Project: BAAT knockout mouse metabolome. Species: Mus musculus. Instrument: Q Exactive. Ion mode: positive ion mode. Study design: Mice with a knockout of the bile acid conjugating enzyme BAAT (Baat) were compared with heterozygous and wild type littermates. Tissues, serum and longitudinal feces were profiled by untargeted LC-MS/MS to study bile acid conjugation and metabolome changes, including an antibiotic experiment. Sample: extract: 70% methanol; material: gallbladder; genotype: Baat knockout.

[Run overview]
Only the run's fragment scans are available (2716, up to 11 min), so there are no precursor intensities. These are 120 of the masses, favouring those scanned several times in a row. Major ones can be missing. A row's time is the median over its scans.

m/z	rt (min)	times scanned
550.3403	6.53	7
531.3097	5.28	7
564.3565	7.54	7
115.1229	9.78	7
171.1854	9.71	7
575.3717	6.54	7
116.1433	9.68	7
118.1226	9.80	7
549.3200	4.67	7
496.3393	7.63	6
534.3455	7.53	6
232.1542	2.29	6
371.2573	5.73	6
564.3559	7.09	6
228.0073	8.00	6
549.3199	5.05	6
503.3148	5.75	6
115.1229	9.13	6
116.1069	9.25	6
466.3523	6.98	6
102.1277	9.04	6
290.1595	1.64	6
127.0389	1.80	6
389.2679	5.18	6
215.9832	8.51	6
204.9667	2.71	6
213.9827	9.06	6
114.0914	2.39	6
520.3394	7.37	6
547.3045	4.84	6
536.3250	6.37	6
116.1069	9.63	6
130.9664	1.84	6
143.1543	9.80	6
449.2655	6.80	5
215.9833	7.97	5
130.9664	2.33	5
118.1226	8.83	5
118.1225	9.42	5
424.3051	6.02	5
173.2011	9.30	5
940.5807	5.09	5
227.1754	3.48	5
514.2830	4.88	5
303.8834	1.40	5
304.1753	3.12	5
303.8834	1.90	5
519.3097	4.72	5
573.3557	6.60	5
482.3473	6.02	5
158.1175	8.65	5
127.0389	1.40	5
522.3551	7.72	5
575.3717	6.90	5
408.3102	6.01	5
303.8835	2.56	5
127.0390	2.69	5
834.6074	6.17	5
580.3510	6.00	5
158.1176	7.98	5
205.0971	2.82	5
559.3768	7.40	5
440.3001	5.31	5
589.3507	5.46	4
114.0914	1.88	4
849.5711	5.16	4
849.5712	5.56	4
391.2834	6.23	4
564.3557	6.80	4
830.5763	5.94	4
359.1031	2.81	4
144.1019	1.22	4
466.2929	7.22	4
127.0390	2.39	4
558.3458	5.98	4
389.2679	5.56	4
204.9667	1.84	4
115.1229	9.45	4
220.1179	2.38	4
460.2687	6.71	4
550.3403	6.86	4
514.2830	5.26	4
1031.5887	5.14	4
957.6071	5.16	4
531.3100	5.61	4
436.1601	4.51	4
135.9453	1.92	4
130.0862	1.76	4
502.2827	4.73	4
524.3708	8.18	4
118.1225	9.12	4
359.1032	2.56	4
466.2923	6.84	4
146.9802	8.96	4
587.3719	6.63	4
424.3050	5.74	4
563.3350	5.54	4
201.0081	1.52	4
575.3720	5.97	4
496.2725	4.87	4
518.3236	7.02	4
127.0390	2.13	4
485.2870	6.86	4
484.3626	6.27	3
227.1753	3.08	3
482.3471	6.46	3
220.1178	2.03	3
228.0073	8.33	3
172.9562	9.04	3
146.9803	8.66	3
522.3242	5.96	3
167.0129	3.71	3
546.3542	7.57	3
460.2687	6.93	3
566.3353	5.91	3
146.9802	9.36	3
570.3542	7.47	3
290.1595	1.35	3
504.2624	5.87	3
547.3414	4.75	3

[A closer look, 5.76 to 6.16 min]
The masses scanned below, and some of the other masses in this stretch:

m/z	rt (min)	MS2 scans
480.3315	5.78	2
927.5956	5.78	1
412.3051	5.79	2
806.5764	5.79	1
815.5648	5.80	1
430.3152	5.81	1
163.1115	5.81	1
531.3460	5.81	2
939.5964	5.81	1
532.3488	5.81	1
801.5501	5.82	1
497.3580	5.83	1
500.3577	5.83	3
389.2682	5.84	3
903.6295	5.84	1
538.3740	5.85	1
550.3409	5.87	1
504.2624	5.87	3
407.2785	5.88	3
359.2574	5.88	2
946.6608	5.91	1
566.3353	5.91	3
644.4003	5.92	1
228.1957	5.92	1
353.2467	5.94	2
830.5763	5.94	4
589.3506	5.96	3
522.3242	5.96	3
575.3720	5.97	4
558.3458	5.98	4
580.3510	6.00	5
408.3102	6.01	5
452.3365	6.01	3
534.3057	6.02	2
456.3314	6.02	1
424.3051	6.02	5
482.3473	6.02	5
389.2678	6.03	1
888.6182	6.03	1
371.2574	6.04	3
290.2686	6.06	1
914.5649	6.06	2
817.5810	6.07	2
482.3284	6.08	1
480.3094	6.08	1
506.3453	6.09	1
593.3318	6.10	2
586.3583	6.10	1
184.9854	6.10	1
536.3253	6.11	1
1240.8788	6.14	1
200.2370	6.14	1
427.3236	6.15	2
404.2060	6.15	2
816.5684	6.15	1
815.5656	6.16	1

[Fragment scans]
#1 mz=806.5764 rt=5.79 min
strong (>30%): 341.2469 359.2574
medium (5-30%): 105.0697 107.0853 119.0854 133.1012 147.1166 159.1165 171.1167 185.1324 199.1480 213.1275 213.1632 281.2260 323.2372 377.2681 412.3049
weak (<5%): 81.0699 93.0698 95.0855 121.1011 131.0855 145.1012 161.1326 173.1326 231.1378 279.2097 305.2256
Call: By mass alone: 171.1167 C13H15+, 159.1165 C12H15+, 147.1166 C11H15+, 133.1012 C10H13+, 119.0854 C9H11+, 107.0853 C8H11+, 105.0697 C8H9+. No confident formula. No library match.

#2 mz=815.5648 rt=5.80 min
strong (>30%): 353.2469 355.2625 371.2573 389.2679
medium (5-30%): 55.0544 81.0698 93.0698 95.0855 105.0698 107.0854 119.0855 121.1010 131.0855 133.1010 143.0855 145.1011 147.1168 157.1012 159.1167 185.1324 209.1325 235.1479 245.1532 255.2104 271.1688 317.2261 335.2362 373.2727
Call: Tentative composition C48H79O10+. Another ion of the same compound would help confirm this.
Fragment ions:
- 389.2679 = C24H37O4+
- 373.2727 = C24H37O3+
- 371.2573 = C24H35O3+
- 355.2625 = C24H35O2+
- 353.2469 = C24H33O2+
- 335.2362 = C24H31O+
- 317.2261 = C24H29+
- 271.1688 = C18H23O2+
- 255.2104 = C19H27+
- 245.1532 = C16H21O2+
- 235.1479 = C18H19+
- 209.1325 = C16H17+
- 185.1324 = C14H17+
- 159.1167 = C12H15+
- 157.1012 = C12H13+
- 147.1168 = C11H15+
- 145.1011 = C11H13+
- 143.0855 = C11H11+
- 133.1010 = C10H13+
- 131.0855 = C10H11+
- 121.1010 = C9H13+
- 119.0855 = C9H11+
- 107.0854 = C8H11+
- 105.0698 = C8H9+
- 95.0855 = C7H11+
- 93.0698 = C7H9+
- 81.0698 = C6H9+
- 55.0544 = C4H7+

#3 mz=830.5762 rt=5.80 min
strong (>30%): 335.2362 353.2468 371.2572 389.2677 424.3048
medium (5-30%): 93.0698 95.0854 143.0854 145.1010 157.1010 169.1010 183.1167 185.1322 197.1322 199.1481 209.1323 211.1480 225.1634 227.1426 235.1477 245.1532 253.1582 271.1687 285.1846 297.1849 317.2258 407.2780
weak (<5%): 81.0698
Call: [2M+NH4]+ of C24H38O5; probably 3-Dehydrocholic acid, CC(CCC(=O)O)C1CCC2C3C(O)CC4CC(=O)CCC4(C)C3CC(O)C12C or a near isomer. Class: Steroids and steroid derivatives. Another ion of the same compound would help confirm this.
Fragment ions:
- 424.3048 = C24H42NO5+
- 407.2780 = C24H39O5+
- 389.2677 = C24H37O4+
- 371.2572 = C24H35O3+
- 353.2468 = C24H33O2+
- 335.2362 = C24H31O+
- 317.2258 = C24H29+
- 297.1849 = C20H25O2+
- 285.1846 = C19H25O2+
- 271.1687 = C18H23O2+
- 253.1582 = C18H21O+
- 245.1532 = C16H21O2+
- 235.1477 = C18H19+
- 227.1426 = C16H19O+
- 225.1634 = C17H21+
- 211.1480 = C16H19+
- 209.1323 = C16H17+
- 199.1481 = C15H19+
- 197.1322 = C15H17+
- 185.1322 = C14H17+
- 183.1167 = C14H15+
- 169.1010 = C13H13+
- 157.1010 = C12H13+
- 145.1010 = C11H13+
- 143.0854 = C11H11+
- 95.0854 = C7H11+
- 93.0698 = C7H9+
- 81.0698 = C6H9+

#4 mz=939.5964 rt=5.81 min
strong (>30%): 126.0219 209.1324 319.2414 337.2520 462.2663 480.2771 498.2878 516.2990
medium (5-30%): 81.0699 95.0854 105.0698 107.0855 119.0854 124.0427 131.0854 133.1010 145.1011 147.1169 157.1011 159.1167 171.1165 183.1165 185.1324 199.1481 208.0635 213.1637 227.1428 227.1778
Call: By mass alone: 171.1165 C13H15+, 159.1167 C12H15+, 157.1011 C12H13+, 147.1169 C11H15+, 145.1011 C11H13+, 133.1010 C10H13+, 131.0854 C10H11+, 119.0854 C9H11+, 107.0855 C8H11+, 105.0698 C8H9+, 95.0854 C7H11+, 81.0699 C6H9+. No confident formula. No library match.

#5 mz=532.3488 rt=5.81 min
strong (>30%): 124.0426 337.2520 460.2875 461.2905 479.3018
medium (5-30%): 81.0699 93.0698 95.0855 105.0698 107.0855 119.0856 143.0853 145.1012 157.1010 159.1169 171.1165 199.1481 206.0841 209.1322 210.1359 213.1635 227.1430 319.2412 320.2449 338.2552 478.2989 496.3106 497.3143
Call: [M+NH4]+ of C27H47NO6S; a weak lead is CC(CCC(=O)NCCS(C)(=O)=O)C1CCC2C3C(O)CC4CC(O)CCC4(C)C3CC(O)C12C or something close to it. What was isolated is the M+1 isotope of that ion.

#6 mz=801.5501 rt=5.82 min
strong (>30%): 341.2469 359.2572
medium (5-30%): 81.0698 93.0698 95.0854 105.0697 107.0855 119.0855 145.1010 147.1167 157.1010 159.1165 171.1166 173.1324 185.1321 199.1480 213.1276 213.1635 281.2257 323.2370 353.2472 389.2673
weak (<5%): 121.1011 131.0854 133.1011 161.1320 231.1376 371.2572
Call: By mass alone: 173.1324 C13H17+, 171.1166 C13H15+, 159.1165 C12H15+, 157.1010 C12H13+, 147.1167 C11H15+, 145.1010 C11H13+, 119.0855 C9H11+, 107.0855 C8H11+, 105.0697 C8H9+, 95.0854 C7H11+, 93.0698 C7H9+, 81.0698 C6H9+. No confident formula. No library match.

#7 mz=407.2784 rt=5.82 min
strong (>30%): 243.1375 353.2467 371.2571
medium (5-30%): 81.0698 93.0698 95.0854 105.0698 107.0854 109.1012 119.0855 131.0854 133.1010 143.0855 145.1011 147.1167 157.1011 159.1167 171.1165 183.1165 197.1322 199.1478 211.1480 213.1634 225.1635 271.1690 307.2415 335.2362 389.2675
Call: Comes out with scan 3, and the two masses fit one molecule, C24H38O5, as [2M+NH4]+ there and [M+H]+ here. Without that clue: Neutral formula C24H38O5 ([M+H]+); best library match 3-alpha-7-beta-12-keto, SMILES CC(CCC(=O)O)C1CCC2C3C(O)CC4CC(O)CCC4(C)C3CC(=O)C12C.
Fragment ions:
- 389.2675 = C24H37O4+ (H2O lost)
- 371.2571 = C24H35O3+ (2 H2O lost)
- 353.2467 = C24H33O2+ (3 H2O lost)
- 335.2362 = C24H31O+
- 307.2415 = C23H31+
- 213.1634 = C16H21+ (C8H18O5 lost)
- 211.1480 = C16H19+
- 199.1478 = C15H19+
- 197.1322 = C15H17+
- 183.1165 = C14H15+
- 171.1165 = C13H15+
- 159.1167 = C12H15+
- 157.1011 = C12H13+
- 147.1167 = C11H15+
- 145.1011 = C11H13+
- 143.0855 = C11H11+
- 133.1010 = C10H13+
- 131.0854 = C10H11+
- 119.0855 = C9H11+
- 109.1012 = C8H13+
- 107.0854 = C8H11+
- 105.0698 = C8H9+
- 95.0854 = C7H11+
- 93.0698 = C7H9+
- 81.0698 = C6H9+

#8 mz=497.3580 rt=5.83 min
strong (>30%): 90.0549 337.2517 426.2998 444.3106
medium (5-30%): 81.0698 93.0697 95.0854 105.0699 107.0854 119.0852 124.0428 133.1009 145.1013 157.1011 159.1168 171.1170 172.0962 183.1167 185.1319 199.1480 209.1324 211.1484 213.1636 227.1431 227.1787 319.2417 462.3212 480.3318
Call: [M+NH4]+ of C27H45NO6; a weak lead is CC(CCC(=O)NCCC(=O)O)C1CCC2C3C(O)CC4CC(O)CCC4(C)C3CC(O)C12C or something close to it. Class: Steroids and steroid derivatives.
Fragment ions:
- 480.3318 = C27H46NO6+ (NH3 lost)
- 462.3212 = C27H44NO5+ (H2O + NH3 lost)
- 444.3106 = C27H42NO4+ (2 H2O + NH3 lost)
- 426.2998 = C27H40NO3+
- 337.2517 = C24H33O+
- 319.2417 = C24H31+
- 227.1787 = C17H23+
- 227.1431 = C16H19O+
- 213.1636 = C16H21+
- 211.1484 = C16H19+
- 209.1324 = C16H17+
- 199.1480 = C15H19+
- 185.1319 = C14H17+
- 183.1167 = C14H15+
- 172.0962 = C8H14NO3+
- 171.1170 = C13H15+
- 159.1168 = C12H15+
- 157.1011 = C12H13+
- 145.1013 = C11H13+
- 133.1009 = C10H13+
- 119.0852 = C9H11+
- 107.0854 = C8H11+
- 105.0699 = C8H9+
- 95.0854 = C7H11+
- 93.0697 = C7H9+
- 90.0549 = C3H8NO2+
- 81.0698 = C6H9+

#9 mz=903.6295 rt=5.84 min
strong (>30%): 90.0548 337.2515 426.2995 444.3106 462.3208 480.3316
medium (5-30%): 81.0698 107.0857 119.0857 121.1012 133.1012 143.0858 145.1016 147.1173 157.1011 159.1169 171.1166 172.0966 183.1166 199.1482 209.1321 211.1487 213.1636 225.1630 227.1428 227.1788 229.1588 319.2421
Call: By mass alone: 172.0966 C8H14NO3+, 171.1166 C13H15+, 159.1169 C12H15+, 157.1011 C12H13+, 147.1173 C11H15+, 145.1016 C11H13+, 143.0858 C11H11+, 133.1012 C10H13+, 121.1012 C9H13+, 119.0857 C9H11+, 107.0857 C8H11+, 90.0548 C3H8NO2+, 81.0698 C6H9+. No confident formula. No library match.

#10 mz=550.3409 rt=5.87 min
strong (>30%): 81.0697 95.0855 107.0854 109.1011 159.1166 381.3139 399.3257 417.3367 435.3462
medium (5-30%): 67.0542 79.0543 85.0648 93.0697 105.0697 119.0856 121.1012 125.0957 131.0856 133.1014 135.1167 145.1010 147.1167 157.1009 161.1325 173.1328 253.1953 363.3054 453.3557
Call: The ion is C27H52NO8S+. Class: Steroids and steroid derivatives.
Fragment ions:
- 453.3557 = C27H49O5+ (H3NO3S lost)
- 253.1953 = C19H25+
- 173.1328 = C13H17+
- 161.1325 = C12H17+
- 159.1166 = C12H15+
- 157.1009 = C12H13+
- 147.1167 = C11H15+
- 145.1010 = C11H13+
- 135.1167 = C10H15+
- 133.1014 = C10H13+
- 131.0856 = C10H11+
- 125.0957 = C8H13O+
- 121.1012 = C9H13+
- 119.0856 = C9H11+
- 109.1011 = C8H13+
- 107.0854 = C8H11+
- 105.0697 = C8H9+
- 95.0855 = C7H11+
- 93.0697 = C7H9+
- 85.0648 = C5H9O+
- 81.0697 = C6H9+
- 79.0543 = C6H7+
- 67.0542 = C5H7+

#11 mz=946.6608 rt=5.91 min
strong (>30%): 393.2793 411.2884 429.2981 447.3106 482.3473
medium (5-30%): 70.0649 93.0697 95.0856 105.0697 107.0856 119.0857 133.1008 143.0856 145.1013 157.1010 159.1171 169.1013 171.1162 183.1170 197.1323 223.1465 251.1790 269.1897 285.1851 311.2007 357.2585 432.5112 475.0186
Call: Tentative composition C54H92NO12+.
Fragment ions:
- 482.3473 = C27H48NO6+
- 447.3106 = C27H43O5+
- 429.2981 = C27H41O4+
- 411.2884 = C27H39O3+
- 393.2793 = C27H37O2+
- 357.2585 = C27H33+
- 311.2007 = C21H27O2+
- 285.1851 = C19H25O2+
- 269.1897 = C19H25O+
- 251.1790 = C19H23+
- 197.1323 = C15H17+
- 183.1170 = C14H15+
- 171.1162 = C13H15+
- 169.1013 = C13H13+
- 159.1171 = C12H15+
- 157.1010 = C12H13+
- 145.1013 = C11H13+
- 143.0856 = C11H11+
- 133.1008 = C10H13+
- 119.0857 = C9H11+
- 107.0856 = C8H11+
- 105.0697 = C8H9+
- 95.0856 = C7H11+
- 93.0697 = C7H9+
- 70.0649 = C4H8N+

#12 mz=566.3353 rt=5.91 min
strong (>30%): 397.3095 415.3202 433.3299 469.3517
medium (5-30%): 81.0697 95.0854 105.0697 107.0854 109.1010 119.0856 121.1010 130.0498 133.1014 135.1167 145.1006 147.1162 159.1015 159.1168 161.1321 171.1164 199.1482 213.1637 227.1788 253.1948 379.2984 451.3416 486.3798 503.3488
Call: Ion C27H52NO9S+, likely [M+NH4]+ of C27H48O9S; structure open.
Fragment ions:
- 486.3798 = C27H52NO6+ (SO3 lost)
- 469.3517 = C27H49O6+ (H3NO3S lost)
- 253.1948 = C19H25+
- 227.1788 = C17H23+
- 213.1637 = C16H21+
- 199.1482 = C15H19+
- 171.1164 = C13H15+
- 161.1321 = C12H17+
- 159.1168 = C12H15+
- 159.1015 = C8H15O3+
- 147.1162 = C11H15+
- 145.1006 = C11H13+
- 135.1167 = C10H15+
- 133.1014 = C10H13+
- 121.1010 = C9H13+
- 119.0856 = C9H11+
- 109.1010 = C8H13+
- 107.0854 = C8H11+
- 105.0697 = C8H9+
- 95.0854 = C7H11+
- 81.0697 = C6H9+
Possible structures for C27H48O9S [M+NH4]+ (probability):
- 5beta-scymnol sulfate, CC(CCC(O)C(CO)COS(=O)(=O)O)C1CCC2C3C(O)CC4CC(O)CCC4(C)C3CC(O)C12C: 0.47
- CC(CO)C(CCC(C)C1CCC2C3C(O)CC4CC(O)C(O)CC4(C)C3CC(O)C12C)OS(=O)(=O)O: 0.06
- none of these: 0.47

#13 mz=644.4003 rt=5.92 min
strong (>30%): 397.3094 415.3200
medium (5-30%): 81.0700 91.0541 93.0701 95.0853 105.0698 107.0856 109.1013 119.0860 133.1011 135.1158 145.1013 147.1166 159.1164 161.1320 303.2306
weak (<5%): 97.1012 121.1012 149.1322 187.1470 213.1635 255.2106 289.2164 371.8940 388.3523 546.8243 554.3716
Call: Ion C33H58NO11+, likely [M+NH4]+ of C33H54O11; structure open.
Fragment ions:
- 415.3200 = C27H43O3+
- 303.2306 = C20H31O2+
- 289.2164 = C19H29O2+
- 213.1635 = C16H21+
- 187.1470 = C14H19+
- 161.1320 = C12H17+
- 159.1164 = C12H15+
- 149.1322 = C11H17+
- 147.1166 = C11H15+
- 145.1013 = C11H13+
- 135.1158 = C10H15+
- 133.1011 = C10H13+
- 119.0860 = C9H11+
- 109.1013 = C8H13+
- 107.0856 = C8H11+
- 105.0698 = C8H9+
- 97.1012 = C7H13+
- 95.0853 = C7H11+
- 93.0701 = C7H9+
- 91.0541 = C7H7+
- 81.0700 = C6H9+

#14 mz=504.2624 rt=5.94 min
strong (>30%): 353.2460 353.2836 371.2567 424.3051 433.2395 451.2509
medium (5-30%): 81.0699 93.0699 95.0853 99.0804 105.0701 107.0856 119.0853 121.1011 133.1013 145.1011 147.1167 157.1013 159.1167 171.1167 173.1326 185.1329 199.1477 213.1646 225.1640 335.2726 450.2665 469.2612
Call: Tentative composition C24H42NO8S+.
Fragment ions:
- 424.3051 = C24H42NO5+ (SO3 lost)
- 225.1640 = C17H21+
- 199.1477 = C15H19+
- 185.1329 = C14H17+
- 173.1326 = C13H17+
- 171.1167 = C13H15+
- 159.1167 = C12H15+
- 157.1013 = C12H13+
- 147.1167 = C11H15+
- 145.1011 = C11H13+
- 133.1013 = C10H13+
- 121.1011 = C9H13+
- 119.0853 = C9H11+
- 107.0856 = C8H11+
- 105.0701 = C8H9+
- 99.0804 = C6H11O+
- 95.0853 = C7H11+
- 93.0699 = C7H9+
- 81.0699 = C6H9+

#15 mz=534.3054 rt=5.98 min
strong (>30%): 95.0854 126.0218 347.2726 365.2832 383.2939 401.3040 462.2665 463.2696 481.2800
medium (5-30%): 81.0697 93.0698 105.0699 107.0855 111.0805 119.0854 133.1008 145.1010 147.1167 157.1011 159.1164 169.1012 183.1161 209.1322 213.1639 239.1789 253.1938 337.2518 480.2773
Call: By mass alone: 169.1012 C13H13+, 159.1164 C12H15+, 157.1011 C12H13+, 147.1167 C11H15+, 145.1010 C11H13+, 133.1008 C10H13+, 119.0854 C9H11+, 111.0805 C7H11O+, 107.0855 C8H11+, 105.0699 C8H9+, 95.0854 C7H11+, 93.0698 C7H9+, 81.0697 C6H9+. No confident formula. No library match.

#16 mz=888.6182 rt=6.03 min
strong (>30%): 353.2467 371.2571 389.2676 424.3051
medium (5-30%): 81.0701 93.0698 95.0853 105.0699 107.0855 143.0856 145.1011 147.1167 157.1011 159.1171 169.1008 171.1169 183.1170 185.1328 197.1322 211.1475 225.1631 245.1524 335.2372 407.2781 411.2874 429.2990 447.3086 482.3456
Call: By mass alone: 171.1169 C13H15+, 169.1008 C13H13+, 159.1171 C12H15+, 157.1011 C12H13+, 147.1167 C11H15+, 145.1011 C11H13+, 143.0856 C11H11+, 107.0855 C8H11+, 105.0699 C8H9+, 95.0853 C7H11+, 93.0698 C7H9+, 81.0701 C6H9+. No confident formula. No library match.

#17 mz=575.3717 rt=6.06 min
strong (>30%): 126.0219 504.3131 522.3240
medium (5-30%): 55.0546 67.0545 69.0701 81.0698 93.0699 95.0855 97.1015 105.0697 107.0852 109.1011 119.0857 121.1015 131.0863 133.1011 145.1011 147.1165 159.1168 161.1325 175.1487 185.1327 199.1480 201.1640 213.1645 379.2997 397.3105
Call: [M+NH4]+ of C29H51NO7S; a weak lead is CC(CCCC(C)C1CCC2C3C(O)CC4CC(O)CCC4(C)C3CC(O)C12C)C(=O)NCCS(=O)(=O)O or something close to it.
Fragment ions:
- 522.3240 = C29H48NO5S+ (2 H2O + NH3 lost)
- 504.3131 = C29H46NO4S+
- 397.3105 = C27H41O2+
- 213.1645 = C16H21+
- 201.1640 = C15H21+
- 199.1480 = C15H19+
- 185.1327 = C14H17+
- 175.1487 = C13H19+
- 161.1325 = C12H17+
- 159.1168 = C12H15+
- 147.1165 = C11H15+
- 145.1011 = C11H13+
- 133.1011 = C10H13+
- 131.0863 = C10H11+
- 126.0219 = C2H8NO3S+
- 121.1015 = C9H13+
- 119.0857 = C9H11+
- 109.1011 = C8H13+
- 107.0852 = C8H11+
- 105.0697 = C8H9+
- 97.1015 = C7H13+
- 95.0855 = C7H11+
- 93.0699 = C7H9+
- 81.0698 = C6H9+
- 69.0701 = C5H9+
- 67.0545 = C5H7+
- 55.0546 = C4H7+
Possible structures for C29H51NO7S [M+NH4]+ (probability):
- CC(CCCC(C)C1CCC2C3C(O)CC4CC(O)CCC4(C)C3CC(O)C12C)C(=O)NCCS(=O)(=O)O: 0.27
- CC(CCCC(C)C1CCC2C3C(O)CC4CC(O)CC(O)C4(C)C3CCC12C)C(=O)NCCS(=O)(=O)O: 0.03
- none of these: 0.70

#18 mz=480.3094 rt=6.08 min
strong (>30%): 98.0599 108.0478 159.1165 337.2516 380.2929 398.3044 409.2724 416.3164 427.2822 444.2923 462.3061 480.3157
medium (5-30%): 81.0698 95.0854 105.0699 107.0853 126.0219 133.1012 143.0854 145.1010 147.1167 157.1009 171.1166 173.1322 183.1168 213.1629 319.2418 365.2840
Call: By mass alone: 173.1322 C13H17+, 171.1166 C13H15+, 159.1165 C12H15+, 157.1009 C12H13+, 147.1167 C11H15+, 145.1010 C11H13+, 143.0854 C11H11+, 133.1012 C10H13+, 107.0853 C8H11+, 105.0699 C8H9+, 98.0599 C5H8NO+, 95.0854 C7H11+, 81.0698 C6H9+. No confident formula. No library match.

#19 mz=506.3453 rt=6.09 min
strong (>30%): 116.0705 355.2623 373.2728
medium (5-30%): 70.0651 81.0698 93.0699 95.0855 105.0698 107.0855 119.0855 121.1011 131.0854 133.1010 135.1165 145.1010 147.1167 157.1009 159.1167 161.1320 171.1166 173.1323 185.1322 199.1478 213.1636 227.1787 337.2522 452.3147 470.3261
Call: [M+H]+ of C29H47NO6; probably CC(CCC(=O)O)C1CCC2C3C(O)CC4CC(N5CCCC5C(=O)O)CCC4(C)C3CC(O)C12C or a near isomer.
Fragment ions:
- 470.3261 = C29H44NO4+ (2 H2O lost)
- 452.3147 = C29H42NO3+ (3 H2O lost)
- 373.2728 = C24H37O3+ (C5H11NO3 lost)
- 355.2623 = C24H35O2+ (C5H13NO4 lost)
- 227.1787 = C17H23+
- 213.1636 = C16H21+
- 199.1478 = C15H19+
- 185.1322 = C14H17+
- 173.1323 = C13H17+
- 171.1166 = C13H15+
- 161.1320 = C12H17+
- 159.1167 = C12H15+
- 157.1009 = C12H13+
- 147.1167 = C11H15+
- 145.1010 = C11H13+
- 135.1165 = C10H15+
- 133.1010 = C10H13+
- 131.0854 = C10H11+
- 121.1011 = C9H13+
- 119.0855 = C9H11+
- 116.0705 = C5H10NO2+
- 107.0855 = C8H11+
- 105.0698 = C8H9+
- 95.0855 = C7H11+
- 93.0699 = C7H9+
- 81.0698 = C6H9+
- 70.0651 = C4H8N+
Possible structures for C29H47NO6 [M+H]+ (probability):
- CC(CCC(=O)O)C1CCC2C3C(O)CC4CC(N5CCCC5C(=O)O)CCC4(C)C3CC(O)C12C: 0.46
- none of these: 0.54

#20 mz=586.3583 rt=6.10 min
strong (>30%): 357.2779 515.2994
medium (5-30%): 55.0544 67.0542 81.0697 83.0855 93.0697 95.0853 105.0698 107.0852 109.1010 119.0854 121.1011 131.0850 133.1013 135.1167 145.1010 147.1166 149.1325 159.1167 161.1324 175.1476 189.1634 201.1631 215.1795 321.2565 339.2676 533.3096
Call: [M+NH4]+ of C30H48O10; a weak lead is chenodeoxycholoyl-24-O-(beta-glucuronate), CC(CCC(=O)OC1OC(C(=O)O)C(O)C(O)C1O)C1CCC2C3C(O)CC4CC(O)CCC4(C)C3CCC12C or something close to it.
Fragment ions:
- 533.3096 = C30H45O8+ (2 H2O + NH3 lost)
- 515.2994 = C30H43O7+
- 357.2779 = C24H37O2+
- 321.2565 = C24H33+
- 215.1795 = C16H23+
- 201.1631 = C15H21+
- 189.1634 = C14H21+
- 175.1476 = C13H19+
- 161.1324 = C12H17+
- 159.1167 = C12H15+
- 149.1325 = C11H17+
- 147.1166 = C11H15+
- 145.1010 = C11H13+
- 135.1167 = C10H15+
- 133.1013 = C10H13+
- 131.0850 = C10H11+
- 121.1011 = C9H13+
- 119.0854 = C9H11+
- 109.1010 = C8H13+
- 107.0852 = C8H11+
- 105.0698 = C8H9+
- 95.0853 = C7H11+
- 93.0697 = C7H9+
- 83.0855 = C6H11+
- 81.0697 = C6H9+
- 67.0542 = C5H7+
- 55.0544 = C4H7+
Possible structures for C30H48O10 [M+NH4]+ (probability):
- chenodeoxycholoyl-24-O-(beta-glucuronate), CC(CCC(=O)OC1OC(C(=O)O)C(O)C(O)C1O)C1CCC2C3C(O)CC4CC(O)CCC4(C)C3CCC12C: 0.22
- hyodeoxycholate 6-O-(beta-glucuronate), CC(CCC(=O)O)C1CCC2C3CC(OC4OC(C(=O)O)C(O)C(O)C4O)C4CC(O)CCC4(C)C3CCC12C: 0.13
- hyodeoxycholoyl-24-O-(beta-glucuronate), CC(CCC(=O)OC1OC(C(=O)O)C(O)C(O)C1O)C1CCC2C3CC(O)C4CC(O)CCC4(C)C3CCC12C: 0.08
- deoxycholoyl-24-O-(beta-glucuronate), CC(CCC(=O)OC1OC(C(=O)O)C(O)C(O)C1O)C1CCC2C3CCC4CC(O)CCC4(C)C3CC(O)C12C: 0.08
- CC(CCC(=O)O)C1CCC2C3C(O)CC4CC(OC5OC(C(=O)O)C(O)C(O)C5O)CCC4(C)C3CCC12C: 0.06
- none of these: 0.43

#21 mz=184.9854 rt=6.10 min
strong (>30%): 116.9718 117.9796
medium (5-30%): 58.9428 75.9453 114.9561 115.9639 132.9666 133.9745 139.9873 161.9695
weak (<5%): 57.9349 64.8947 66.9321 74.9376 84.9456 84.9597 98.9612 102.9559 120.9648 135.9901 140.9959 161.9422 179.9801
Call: Likely inorganic or metal-containing ion.

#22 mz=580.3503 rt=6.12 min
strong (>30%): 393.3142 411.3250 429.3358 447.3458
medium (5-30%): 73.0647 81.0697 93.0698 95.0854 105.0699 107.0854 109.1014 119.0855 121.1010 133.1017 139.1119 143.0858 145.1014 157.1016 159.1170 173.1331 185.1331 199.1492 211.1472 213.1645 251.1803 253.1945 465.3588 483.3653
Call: Ion C28H54NO9S+, likely [M+NH4]+ of C28H50O9S; structure open.

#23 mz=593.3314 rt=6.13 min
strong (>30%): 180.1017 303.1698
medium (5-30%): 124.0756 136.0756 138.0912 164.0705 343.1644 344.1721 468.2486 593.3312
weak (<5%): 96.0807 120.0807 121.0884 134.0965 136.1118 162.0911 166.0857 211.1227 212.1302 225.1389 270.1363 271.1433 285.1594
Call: Likely Urobilinogen, CCC1=C(C)C(Cc2[nH]c(Cc3[nH]c(CC4NC(=O)C(C)=C4CC)c(C)c3CCC(=O)O)c(CCC(=O)O)c2C)NC1=O (C33H44N4O6, [M+H]+).
Fragment ions:
- 593.3312 = C33H45N4O6+ (precursor)
- 468.2486 = C26H34N3O5+ (C7H11NO lost)
- 344.1721 = C19H24N2O4+•
- 343.1644 = C19H23N2O4+
- 303.1698 = C17H23N2O3+
- 180.1017 = C10H14NO2+
- 164.0705 = C9H10NO2+
- 138.0912 = C8H12NO+
- 136.0756 = C8H10NO+
- 124.0756 = C7H10NO+
- 120.0807 = C8H10N+
Possible structures for C33H44N4O6 [M+H]+ (probability):
- Urobilinogen, CCC1=C(C)C(Cc2[nH]c(Cc3[nH]c(CC4NC(=O)C(C)=C4CC)c(C)c3CCC(=O)O)c(CCC(=O)O)c2C)NC1=O: 0.71
- CCC1=C(C)C(Cc2[nH]c(Cc3[nH]c(CC4NC(=O)C(CC)=C4C)c(C)c3CCC(=O)O)c(CCC(=O)O)c2C)NC1=O: 0.06
- none of these: 0.23

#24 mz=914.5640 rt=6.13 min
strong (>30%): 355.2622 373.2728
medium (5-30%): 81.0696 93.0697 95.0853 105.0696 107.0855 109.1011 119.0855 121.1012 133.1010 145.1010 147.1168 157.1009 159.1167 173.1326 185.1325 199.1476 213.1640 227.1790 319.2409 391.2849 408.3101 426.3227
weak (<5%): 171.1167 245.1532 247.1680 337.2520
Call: By mass alone: 173.1326 C13H17+, 159.1167 C12H15+, 157.1009 C12H13+, 147.1168 C11H15+, 145.1010 C11H13+, 133.1010 C10H13+, 121.1012 C9H13+, 119.0855 C9H11+, 109.1011 C8H13+, 107.0855 C8H11+, 105.0696 C8H9+, 95.0853 C7H11+, 93.0697 C7H9+, 81.0696 C6H9+. No confident formula. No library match.

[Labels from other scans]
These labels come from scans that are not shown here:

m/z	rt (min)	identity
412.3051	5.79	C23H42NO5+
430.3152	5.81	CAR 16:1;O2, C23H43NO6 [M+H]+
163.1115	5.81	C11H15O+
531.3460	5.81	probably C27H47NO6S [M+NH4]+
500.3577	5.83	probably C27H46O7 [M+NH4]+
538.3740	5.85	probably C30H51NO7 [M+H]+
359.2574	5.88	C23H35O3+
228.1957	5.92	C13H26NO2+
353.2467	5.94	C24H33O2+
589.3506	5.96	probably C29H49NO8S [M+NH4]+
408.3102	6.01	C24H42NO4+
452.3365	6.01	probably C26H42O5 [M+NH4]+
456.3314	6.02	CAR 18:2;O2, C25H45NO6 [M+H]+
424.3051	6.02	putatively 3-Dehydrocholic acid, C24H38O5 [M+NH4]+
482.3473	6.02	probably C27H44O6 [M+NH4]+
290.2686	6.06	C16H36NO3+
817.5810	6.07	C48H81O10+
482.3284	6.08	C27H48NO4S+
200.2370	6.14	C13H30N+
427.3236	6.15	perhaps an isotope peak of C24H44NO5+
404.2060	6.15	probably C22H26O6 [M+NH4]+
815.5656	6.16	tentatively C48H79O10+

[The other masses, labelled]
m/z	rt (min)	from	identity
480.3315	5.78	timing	probably [M+H]+ of the molecule that gives 497.3580 (C27H45NO6)
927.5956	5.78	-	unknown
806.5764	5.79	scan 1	unknown
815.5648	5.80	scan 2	tentatively C48H79O10+
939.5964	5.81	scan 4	unknown
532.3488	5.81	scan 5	perhaps an isotope peak of C27H51N2O6S+
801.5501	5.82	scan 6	unknown
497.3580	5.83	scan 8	tentatively CC(CCC(=O)NCCC(=O)O)C1CCC2C3C(O)CC4CC(O)CCC4(C)C3CC(O)C12C or an isomer, C27H45NO6 [M+NH4]+
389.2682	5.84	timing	probably [M+H-H2O]+ of the molecule that gives 407.2785 (putatively 3-alpha-7-beta-12-keto)
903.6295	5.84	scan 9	unknown
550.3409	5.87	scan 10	C27H52NO8S+
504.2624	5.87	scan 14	tentatively C24H42NO8S+
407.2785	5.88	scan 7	putatively 3-alpha-7-beta-12-keto, C24H38O5 [M+H]+
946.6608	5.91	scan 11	tentatively C54H92NO12+
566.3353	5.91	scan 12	probably C27H48O9S [M+NH4]+
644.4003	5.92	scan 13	probably C33H54O11 [M+NH4]+
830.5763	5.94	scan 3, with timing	likely 3-Dehydrocholic acid or an isomer, C24H38O5 [2M+NH4]+, though it may just be [2M+NH4]+ of the molecule that gives 407.2785 (putatively 3-alpha-7-beta-12-keto)
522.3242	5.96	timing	probably [M+H-2H2O]+ of the molecule that gives 575.3720 (C29H51NO7S)
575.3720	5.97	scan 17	tentatively CC(CCCC(C)C1CCC2C3C(O)CC4CC(O)CCC4(C)C3CC(O)C12C)C(=O)NCCS(=O)(=O)O or an isomer, C29H51NO7S [M+NH4]+
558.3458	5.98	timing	probably [M+H]+ of the molecule that gives 575.3720 (C29H51NO7S)
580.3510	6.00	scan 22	probably C28H50O9S [M+NH4]+
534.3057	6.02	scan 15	unknown
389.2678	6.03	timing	probably [M+H-H2O]+ of the molecule that gives 424.3051 (putatively 3-Dehydrocholic acid)
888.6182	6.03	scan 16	unknown
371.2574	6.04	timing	probably [M+H-2H2O]+ of the molecule that gives 424.3051 (putatively 3-Dehydrocholic acid)
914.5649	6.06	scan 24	unknown
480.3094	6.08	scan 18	unknown
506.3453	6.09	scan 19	likely CC(CCC(=O)O)C1CCC2C3C(O)CC4CC(N5CCCC5C(=O)O)CCC4(C)C3CC(O)C12C or an isomer, C29H47NO6 [M+H]+
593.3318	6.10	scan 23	likely Urobilinogen, C33H44N4O6 [M+H]+
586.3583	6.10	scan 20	tentatively chenodeoxycholoyl-24-O-(beta-glucuronate) or an isomer, C30H48O10 [M+NH4]+
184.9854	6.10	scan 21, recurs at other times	probably an inorganic or metal-containing ion (perhaps background, or a peak's tail)
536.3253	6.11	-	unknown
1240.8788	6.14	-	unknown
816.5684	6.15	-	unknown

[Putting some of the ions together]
- At 5.83 min, 2 masses probably come from one molecule, tentatively CC(CCC(=O)NCCC(=O)O)C1CCC2C3C(O)CC4CC(O)CCC4(C)C3CC(O)C12C or an isomer (C27H45NO6): 497.3580 [M+NH4]+ and 480.3315 [M+H]+.
- At 5.88 min, 2 masses probably come from one molecule, putatively 3-alpha-7-beta-12-keto (C24H38O5): 407.2785 [M+H]+ and 389.2682 [M+H-H2O]+.
- At 5.97 min, 3 masses probably come from one molecule, tentatively CC(CCCC(C)C1CCC2C3C(O)CC4CC(O)CCC4(C)C3CC(O)C12C)C(=O)NCCS(=O)(=O)O or an isomer (C29H51NO7S): 575.3720 [M+NH4]+, 558.3458 [M+H]+ and 522.3242 [M+H-2H2O]+.
- At 6.02 min, 3 masses probably come from one molecule, putatively 3-Dehydrocholic acid (C24H38O5): 424.3051 [M+NH4]+, 389.2678 [M+H-H2O]+ and 371.2574 [M+H-2H2O]+.